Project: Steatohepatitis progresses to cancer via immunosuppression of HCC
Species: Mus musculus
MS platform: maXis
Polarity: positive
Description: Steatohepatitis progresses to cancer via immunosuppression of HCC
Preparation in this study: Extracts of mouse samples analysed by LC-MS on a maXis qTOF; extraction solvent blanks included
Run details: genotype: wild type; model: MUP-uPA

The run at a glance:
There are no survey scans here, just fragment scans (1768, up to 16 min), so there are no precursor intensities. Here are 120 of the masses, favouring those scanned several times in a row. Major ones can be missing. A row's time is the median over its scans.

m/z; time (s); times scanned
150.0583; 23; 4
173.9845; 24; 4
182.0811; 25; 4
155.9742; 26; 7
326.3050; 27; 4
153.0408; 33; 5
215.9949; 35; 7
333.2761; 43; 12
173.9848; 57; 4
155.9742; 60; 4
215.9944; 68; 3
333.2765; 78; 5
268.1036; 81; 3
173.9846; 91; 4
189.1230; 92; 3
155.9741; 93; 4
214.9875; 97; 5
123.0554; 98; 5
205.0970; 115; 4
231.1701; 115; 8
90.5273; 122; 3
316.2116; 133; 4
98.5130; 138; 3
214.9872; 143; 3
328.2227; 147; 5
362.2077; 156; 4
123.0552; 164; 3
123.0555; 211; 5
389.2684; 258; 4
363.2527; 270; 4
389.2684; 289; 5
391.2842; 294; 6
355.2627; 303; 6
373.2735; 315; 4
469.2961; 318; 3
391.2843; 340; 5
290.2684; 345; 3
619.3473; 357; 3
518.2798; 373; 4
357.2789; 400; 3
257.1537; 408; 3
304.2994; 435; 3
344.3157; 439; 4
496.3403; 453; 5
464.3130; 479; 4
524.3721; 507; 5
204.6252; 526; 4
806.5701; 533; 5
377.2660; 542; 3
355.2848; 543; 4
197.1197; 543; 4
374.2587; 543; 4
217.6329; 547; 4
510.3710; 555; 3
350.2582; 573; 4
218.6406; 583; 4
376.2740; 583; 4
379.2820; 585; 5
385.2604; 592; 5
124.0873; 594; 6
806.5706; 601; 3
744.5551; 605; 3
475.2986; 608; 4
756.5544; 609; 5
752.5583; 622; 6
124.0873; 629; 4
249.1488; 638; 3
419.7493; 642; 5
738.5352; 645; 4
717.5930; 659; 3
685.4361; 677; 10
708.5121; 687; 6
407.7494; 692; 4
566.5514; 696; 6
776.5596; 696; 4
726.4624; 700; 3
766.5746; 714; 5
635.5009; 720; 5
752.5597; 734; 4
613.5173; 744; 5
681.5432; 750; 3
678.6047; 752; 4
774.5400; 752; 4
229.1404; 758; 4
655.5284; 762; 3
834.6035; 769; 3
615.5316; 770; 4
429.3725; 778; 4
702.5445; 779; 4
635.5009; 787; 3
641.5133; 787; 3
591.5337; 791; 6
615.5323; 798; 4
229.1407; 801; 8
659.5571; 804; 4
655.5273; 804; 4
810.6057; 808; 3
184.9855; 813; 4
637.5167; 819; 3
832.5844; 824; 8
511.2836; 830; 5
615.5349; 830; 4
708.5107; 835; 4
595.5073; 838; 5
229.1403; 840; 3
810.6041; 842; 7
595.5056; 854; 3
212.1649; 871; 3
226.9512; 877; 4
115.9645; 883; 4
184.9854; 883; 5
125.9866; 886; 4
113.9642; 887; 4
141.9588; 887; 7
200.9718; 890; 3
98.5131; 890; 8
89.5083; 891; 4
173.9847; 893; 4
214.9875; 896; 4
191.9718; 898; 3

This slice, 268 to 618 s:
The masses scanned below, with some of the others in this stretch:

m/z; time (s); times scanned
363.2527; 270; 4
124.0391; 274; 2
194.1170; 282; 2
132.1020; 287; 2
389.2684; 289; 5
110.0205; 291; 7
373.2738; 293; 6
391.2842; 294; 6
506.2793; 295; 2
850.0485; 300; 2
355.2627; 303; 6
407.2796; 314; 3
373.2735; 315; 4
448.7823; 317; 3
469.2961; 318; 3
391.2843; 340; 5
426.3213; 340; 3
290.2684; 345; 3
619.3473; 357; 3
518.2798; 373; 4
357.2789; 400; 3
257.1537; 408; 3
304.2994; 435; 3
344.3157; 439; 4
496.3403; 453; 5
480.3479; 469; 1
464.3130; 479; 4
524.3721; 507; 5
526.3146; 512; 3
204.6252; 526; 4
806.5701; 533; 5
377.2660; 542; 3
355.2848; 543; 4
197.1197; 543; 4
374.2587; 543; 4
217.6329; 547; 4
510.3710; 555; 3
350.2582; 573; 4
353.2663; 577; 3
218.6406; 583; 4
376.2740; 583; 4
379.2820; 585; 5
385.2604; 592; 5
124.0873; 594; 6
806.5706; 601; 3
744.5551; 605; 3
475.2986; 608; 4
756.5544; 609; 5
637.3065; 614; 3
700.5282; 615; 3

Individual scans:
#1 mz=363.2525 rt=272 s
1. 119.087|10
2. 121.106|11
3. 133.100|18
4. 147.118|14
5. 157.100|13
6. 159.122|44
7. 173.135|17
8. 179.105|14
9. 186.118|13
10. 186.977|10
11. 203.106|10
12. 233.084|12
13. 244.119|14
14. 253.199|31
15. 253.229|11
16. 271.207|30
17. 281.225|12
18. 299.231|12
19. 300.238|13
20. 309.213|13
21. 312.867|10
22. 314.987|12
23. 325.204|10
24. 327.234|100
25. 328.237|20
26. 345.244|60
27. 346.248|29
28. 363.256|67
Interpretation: Neutral losses: H2O to 345.244. Assigned ions: 345.244 C22H33O3+, 327.234 C22H31O2+, 271.207 C19H27O+, 179.105 C11H15O2+, 147.118 C11H15+, 133.100 C10H13+. C22H35O4+; most likely C22H34O4 as [M+H]+. No structure assigned.
Candidates, with the chance of each:
CC1C(=O)OC2CC3C4CCC5CC(O)C(O)CC5(C)C4CCC3(C)C21 as [M+H]+ 0.07
Dinorhyocholic acid, CC(C(=O)O)C1CCC2C3C(O)C(O)C4CC(O)CCC4(C)C3CCC12C as [M+H-H2O]+ 0.07
none of these 0.86

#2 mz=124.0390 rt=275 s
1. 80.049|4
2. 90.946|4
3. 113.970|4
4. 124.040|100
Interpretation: Neutral losses: CO2 to 80.049. Best ion formula, uncertain: C6H6NO2+.

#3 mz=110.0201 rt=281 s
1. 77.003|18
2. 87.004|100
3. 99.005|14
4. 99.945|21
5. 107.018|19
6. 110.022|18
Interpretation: Likely inorganic or metal-containing ion. A better scan would help confirm this.

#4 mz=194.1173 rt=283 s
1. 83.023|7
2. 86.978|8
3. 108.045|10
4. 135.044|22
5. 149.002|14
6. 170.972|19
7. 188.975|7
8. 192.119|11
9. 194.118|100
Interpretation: Neutral losses: C3H9N to 135.044. Assigned product ions: 135.044 C8H7O2+, 108.045 C6H6NO+. Best ion formula, uncertain: C11H16NO2+.

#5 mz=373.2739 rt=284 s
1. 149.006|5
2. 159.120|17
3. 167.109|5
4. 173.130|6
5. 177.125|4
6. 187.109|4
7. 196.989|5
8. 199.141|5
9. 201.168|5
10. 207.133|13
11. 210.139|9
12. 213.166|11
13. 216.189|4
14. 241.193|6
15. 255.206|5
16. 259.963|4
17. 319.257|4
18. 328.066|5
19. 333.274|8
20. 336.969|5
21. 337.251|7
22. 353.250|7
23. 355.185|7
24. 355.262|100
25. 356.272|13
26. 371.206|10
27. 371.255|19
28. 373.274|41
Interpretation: Neutral losses: H2O to 355.262. Peaks explained: 355.262 C24H35O2+, 337.251 C24H33O+. C24H37O3+; most likely C24H36O3 as [M+H]+. No structure assigned.

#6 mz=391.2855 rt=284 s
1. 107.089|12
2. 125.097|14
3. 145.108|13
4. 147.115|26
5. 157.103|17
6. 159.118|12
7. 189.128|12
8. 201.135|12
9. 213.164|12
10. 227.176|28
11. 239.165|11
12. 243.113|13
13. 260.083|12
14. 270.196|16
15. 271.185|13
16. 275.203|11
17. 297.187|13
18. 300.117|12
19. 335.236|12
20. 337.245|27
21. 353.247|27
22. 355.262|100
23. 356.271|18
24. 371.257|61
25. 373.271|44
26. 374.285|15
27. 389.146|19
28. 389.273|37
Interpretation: Neutral losses: 2 H2O to 355.262. Peaks explained: 373.271 C24H37O3+, 355.262 C24H35O2+, 147.115 C11H15+. The ion is C24H39O4+.

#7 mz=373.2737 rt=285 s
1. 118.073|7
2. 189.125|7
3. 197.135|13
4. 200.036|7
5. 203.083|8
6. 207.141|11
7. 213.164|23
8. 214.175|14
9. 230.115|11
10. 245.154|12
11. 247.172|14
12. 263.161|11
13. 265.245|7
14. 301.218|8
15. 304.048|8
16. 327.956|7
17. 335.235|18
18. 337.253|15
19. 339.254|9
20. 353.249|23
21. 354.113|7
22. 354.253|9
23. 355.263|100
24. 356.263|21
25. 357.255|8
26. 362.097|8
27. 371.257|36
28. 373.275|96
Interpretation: Neutral losses: H2O to 355.263, 2 H2O to 337.253. Fragments: 355.263 C24H35O2+, 337.253 C24H33O+, 301.218 C20H29O2+, 263.161 C16H23O3+, 245.154 C16H21O2+, 213.164 C16H21+. Best ion formula, uncertain: C24H37O3+.

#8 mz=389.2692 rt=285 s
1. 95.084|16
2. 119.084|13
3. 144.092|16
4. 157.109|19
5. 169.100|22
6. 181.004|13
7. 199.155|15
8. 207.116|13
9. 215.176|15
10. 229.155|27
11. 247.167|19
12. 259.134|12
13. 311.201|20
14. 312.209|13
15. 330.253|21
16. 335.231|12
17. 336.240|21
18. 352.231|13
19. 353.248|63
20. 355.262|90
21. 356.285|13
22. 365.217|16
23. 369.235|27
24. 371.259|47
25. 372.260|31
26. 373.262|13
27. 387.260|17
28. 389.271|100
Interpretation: Neutral losses: H2O to 371.259, 2 H2O to 353.248. Fragments: 371.259 C24H35O3+, 353.248 C24H33O2+, 311.201 C21H27O2+, 169.100 C13H13+. The ion is C24H37O4+. Possibly formed in the source.

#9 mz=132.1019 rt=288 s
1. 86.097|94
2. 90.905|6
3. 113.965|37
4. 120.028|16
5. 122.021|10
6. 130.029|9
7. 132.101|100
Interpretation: Neutral losses: CH2O2 to 86.097. C6H14NO2+; most likely C6H13NO2 as [M+H]+. No structure assigned. Likely class: Carboxylic acids and derivatives. A better scan would help confirm this.
Candidates for C6H13NO2 [M+H]+, with the chance of each:
Isoleucine, CCC(C)C(N)C(=O)O 0.27
Leucine, CC(C)CC(N)C(=O)O 0.05
none of these 0.68

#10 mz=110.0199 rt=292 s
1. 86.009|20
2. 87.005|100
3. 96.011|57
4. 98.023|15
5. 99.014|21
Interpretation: Likely inorganic or metal-containing ion. A better scan would help confirm this.

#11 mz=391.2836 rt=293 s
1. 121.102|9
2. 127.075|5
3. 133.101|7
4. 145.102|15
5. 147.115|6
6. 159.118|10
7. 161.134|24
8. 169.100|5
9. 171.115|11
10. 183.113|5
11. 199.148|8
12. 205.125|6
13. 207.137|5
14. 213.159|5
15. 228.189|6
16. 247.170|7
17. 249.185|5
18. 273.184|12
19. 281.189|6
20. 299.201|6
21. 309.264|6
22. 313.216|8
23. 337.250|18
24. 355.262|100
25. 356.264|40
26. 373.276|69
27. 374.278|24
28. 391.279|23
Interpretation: Neutral losses: 2 H2O to 355.262, 3 H2O to 337.250. Likely cholic acid, CC(CCC(=O)O)C1CCC2C3C(O)CC4CC(O)CCC4(C)C3CC(O)C12C or a close isomer (C24H40O5, [M+H-H2O]+). Likely class: Steroids and steroid derivatives.
Candidates, with the chance of each:
cholic acid, CC(CCC(=O)O)C1CCC2C3C(O)CC4CC(O)CCC4(C)C3CC(O)C12C as [M+H-H2O]+ 0.35
CC(CCC(=O)O)C1CCC2C3CCC4CC(O)CCC4(C)C34OC4CC12C as [M+H]+ 0.04
3beta-Hydroxy-11-oxo-5beta-cholan-24-oic Acid, CC(CCC(=O)O)C1CCC2C3CCC4CC(O)CCC4(C)C3C(=O)CC12C as [M+H]+ 0.04
CC(CCC(=O)O)C1CCC2C3C(O)CC4CC(O)CCC4(C)C3C(O)CC12C as [M+H-H2O]+ 0.04
3alpha,12alpha,15alpha-Trihydroxy-5beta-cholan-24-oic Acid, CC(CCC(=O)O)C1CC(O)C2C3CCC4CC(O)CCC4(C)C3CC(O)C12C as [M+H-H2O]+ 0.04
none of these 0.49

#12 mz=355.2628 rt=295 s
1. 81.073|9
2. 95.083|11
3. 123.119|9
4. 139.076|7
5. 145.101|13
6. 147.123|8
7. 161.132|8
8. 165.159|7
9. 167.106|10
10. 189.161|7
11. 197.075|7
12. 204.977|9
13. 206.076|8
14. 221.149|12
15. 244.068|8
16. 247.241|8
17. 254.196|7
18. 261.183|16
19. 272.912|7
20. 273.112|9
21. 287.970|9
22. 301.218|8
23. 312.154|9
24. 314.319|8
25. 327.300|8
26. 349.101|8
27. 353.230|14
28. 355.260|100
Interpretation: Assigned product ions: 261.183 C17H25O2+, 167.106 C10H15O2+, 145.101 C11H13+. Best ion formula, uncertain: C24H35O2+.

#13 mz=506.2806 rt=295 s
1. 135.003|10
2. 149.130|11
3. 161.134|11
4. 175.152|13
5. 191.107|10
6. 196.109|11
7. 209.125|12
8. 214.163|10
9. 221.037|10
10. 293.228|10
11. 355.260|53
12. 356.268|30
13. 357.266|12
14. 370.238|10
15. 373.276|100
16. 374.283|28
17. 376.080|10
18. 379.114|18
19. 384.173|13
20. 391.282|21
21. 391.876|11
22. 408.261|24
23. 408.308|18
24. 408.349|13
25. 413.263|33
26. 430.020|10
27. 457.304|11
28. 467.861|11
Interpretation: Best ion formula, uncertain: C24H44NO8S+. Another ion of the same compound would help confirm this.

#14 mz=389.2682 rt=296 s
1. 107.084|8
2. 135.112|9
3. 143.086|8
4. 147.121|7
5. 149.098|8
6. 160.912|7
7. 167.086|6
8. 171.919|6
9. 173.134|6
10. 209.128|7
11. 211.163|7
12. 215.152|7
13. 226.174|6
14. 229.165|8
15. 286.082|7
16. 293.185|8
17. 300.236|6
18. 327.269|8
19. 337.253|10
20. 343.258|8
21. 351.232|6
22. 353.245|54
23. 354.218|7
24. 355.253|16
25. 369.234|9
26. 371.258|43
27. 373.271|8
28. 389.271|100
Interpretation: Neutral losses: H2O to 371.258, 2 H2O to 353.245. Peaks explained: 371.258 C24H35O3+, 353.245 C24H33O2+, 107.084 C8H11+. The ion is C24H37O4+.

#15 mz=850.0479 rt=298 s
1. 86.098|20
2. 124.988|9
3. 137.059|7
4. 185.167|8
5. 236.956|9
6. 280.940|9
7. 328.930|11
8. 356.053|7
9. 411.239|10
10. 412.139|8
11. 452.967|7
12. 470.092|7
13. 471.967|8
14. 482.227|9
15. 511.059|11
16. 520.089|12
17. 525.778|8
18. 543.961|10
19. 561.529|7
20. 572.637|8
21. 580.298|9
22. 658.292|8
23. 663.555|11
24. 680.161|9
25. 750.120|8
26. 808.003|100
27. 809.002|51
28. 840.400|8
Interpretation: Neutral losses: C3H6 to 808.003. By mass alone: 86.098 C5H12N+.

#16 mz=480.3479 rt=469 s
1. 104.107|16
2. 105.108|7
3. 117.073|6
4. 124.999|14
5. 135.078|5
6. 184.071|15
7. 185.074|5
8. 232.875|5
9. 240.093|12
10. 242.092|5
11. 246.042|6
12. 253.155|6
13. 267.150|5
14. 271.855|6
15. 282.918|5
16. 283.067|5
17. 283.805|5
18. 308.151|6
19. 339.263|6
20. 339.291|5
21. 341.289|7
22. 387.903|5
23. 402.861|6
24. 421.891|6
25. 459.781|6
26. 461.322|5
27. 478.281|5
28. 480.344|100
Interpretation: Best ion formula, uncertain: C24H51NO6P+. A better scan would help confirm this.

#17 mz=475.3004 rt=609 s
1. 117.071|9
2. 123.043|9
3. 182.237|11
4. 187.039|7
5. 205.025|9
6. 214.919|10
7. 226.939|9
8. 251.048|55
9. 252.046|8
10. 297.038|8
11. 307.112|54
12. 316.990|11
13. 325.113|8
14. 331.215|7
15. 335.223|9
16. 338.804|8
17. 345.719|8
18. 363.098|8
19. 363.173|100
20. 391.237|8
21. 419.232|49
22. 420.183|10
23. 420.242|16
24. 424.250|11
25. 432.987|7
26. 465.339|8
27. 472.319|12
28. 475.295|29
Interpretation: Best ion formula, uncertain: C28H44O4P+. A better scan would help confirm this.
Candidates for C28H43O4P [M+H]+, with the chance of each:
CC(C)(C)CC(C)(C)c1ccc(OP(=O)(O)Oc2ccc(C(C)(C)CC(C)(C)C)cc2)cc1 0.15
bis(2,4-ditert-butylphenyl) hydrogen phosphate, CC(C)(C)c1ccc(OP(=O)(O)Oc2ccc(C(C)(C)C)cc2C(C)(C)C)c(C(C)(C)C)c1 0.04
bis(4-octylphenyl) hydrogen phosphate, CCCCCCCCc1ccc(OP(=O)(O)Oc2ccc(CCCCCCCC)cc2)cc1 0.04
none of these 0.77

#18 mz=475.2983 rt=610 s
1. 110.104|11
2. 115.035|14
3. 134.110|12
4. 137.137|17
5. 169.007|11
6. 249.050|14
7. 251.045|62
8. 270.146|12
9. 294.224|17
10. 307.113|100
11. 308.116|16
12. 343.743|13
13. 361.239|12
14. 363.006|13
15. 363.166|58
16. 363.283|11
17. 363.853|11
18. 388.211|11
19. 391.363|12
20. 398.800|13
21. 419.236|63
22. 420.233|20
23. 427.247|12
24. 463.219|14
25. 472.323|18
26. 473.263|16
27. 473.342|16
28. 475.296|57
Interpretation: Neutral losses: C4H8 to 419.236. Assigned ions: 419.236 C24H36O4P+, 251.045 C12H12O4P+. Best ion formula, uncertain: C28H44O4P+. Some main peaks are unassigned, so the spectrum may be mixed.

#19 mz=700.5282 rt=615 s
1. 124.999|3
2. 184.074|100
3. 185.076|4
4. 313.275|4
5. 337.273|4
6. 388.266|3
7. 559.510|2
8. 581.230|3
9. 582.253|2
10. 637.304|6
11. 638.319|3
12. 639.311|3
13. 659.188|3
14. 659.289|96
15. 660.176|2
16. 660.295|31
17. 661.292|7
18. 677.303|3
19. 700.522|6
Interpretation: Best ion formula, uncertain: C39H75NO7P+. Some main peaks are unassigned, so the spectrum may be mixed.

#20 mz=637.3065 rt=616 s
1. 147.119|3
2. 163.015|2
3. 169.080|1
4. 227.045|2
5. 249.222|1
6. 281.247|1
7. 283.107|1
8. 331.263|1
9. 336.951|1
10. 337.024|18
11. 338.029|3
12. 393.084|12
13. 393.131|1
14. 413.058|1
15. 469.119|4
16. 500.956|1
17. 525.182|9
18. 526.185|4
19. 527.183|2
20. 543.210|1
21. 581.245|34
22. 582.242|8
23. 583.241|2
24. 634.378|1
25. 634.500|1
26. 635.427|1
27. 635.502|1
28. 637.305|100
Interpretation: Neutral losses: C4H8 to 581.245. Fragments: 581.245 C29H43O8P2+, 525.182 C25H35O8P2+, 469.119 C21H27O8P2+, 393.084 C15H23O8P2+. Best ion formula, uncertain: C33H51O8P2+.
Candidates for C33H50O8P2 [M+H]+, with the chance of each:
CC(C)(C)c1ccc(OP2(=O)OCC3(CO2)COP(=O)(Oc2ccc(C(C)(C)C)cc2C(C)(C)C)OC3)c(C(C)(C)C)c1 0.47
none of these 0.53

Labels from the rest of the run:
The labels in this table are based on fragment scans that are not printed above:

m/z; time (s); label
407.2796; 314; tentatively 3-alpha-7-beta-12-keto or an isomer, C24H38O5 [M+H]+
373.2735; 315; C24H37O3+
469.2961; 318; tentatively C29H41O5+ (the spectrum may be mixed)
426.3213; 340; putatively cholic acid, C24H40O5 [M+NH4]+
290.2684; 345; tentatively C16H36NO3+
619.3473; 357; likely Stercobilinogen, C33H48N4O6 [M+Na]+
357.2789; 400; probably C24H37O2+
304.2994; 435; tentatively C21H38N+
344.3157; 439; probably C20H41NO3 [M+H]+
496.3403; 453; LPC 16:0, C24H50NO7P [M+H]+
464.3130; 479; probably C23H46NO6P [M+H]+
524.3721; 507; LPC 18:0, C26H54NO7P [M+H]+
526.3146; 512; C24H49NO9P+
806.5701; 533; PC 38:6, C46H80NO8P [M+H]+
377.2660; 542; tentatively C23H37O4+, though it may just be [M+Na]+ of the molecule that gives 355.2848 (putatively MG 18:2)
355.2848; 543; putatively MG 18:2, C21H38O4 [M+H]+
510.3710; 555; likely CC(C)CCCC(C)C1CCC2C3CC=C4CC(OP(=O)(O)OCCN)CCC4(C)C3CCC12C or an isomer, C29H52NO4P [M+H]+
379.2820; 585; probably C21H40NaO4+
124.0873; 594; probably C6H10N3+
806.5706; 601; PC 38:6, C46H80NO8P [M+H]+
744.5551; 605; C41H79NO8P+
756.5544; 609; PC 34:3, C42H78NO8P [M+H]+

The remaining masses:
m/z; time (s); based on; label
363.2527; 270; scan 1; probably C22H34O4 [M+H]+
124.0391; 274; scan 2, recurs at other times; tentatively C6H6NO2+ (perhaps background, or a peak's tail)
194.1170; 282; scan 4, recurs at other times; tentatively C11H16NO2+ (perhaps background, or a peak's tail)
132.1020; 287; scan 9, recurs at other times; probably C6H13NO2 [M+H]+ (perhaps background, or a peak's tail)
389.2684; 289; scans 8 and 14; probably C24H37O4+
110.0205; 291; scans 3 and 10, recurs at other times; probably an inorganic or metal-containing ion (perhaps background, or a peak's tail)
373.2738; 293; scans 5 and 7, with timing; probably [M+H-2H2O]+ of the molecule that gives 391.2842 (likely cholic acid or an isomer)
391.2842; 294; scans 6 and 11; likely cholic acid or an isomer, C24H40O5 [M+H-H2O]+
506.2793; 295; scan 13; tentatively C24H44NO8S+
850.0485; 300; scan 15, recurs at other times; not assigned (perhaps background, or a peak's tail)
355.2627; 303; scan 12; tentatively C24H35O2+
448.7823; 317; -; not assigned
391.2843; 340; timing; probably [M+H-H2O]+ of the molecule that gives 426.3213 (putatively cholic acid)
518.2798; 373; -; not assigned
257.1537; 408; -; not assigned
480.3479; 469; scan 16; tentatively C24H51NO6P+
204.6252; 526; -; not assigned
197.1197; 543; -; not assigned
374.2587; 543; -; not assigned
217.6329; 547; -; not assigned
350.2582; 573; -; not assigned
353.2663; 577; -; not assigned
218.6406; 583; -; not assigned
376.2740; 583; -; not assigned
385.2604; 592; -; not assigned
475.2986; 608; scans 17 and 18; tentatively C28H44O4P+
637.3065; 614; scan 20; tentatively C33H51O8P2+
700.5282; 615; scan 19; tentatively C39H75NO7P+ (the spectrum may be mixed)

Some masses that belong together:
- At 294 s, 2 masses probably come from one molecule, likely cholic acid or an isomer (C24H40O5): 391.2842 [M+H-H2O]+ and 373.2738 [M+H-2H2O]+.
- At 340 s, 2 masses probably come from one molecule, putatively cholic acid (C24H40O5): 426.3213 [M+NH4]+ and 391.2843 [M+H-H2O]+.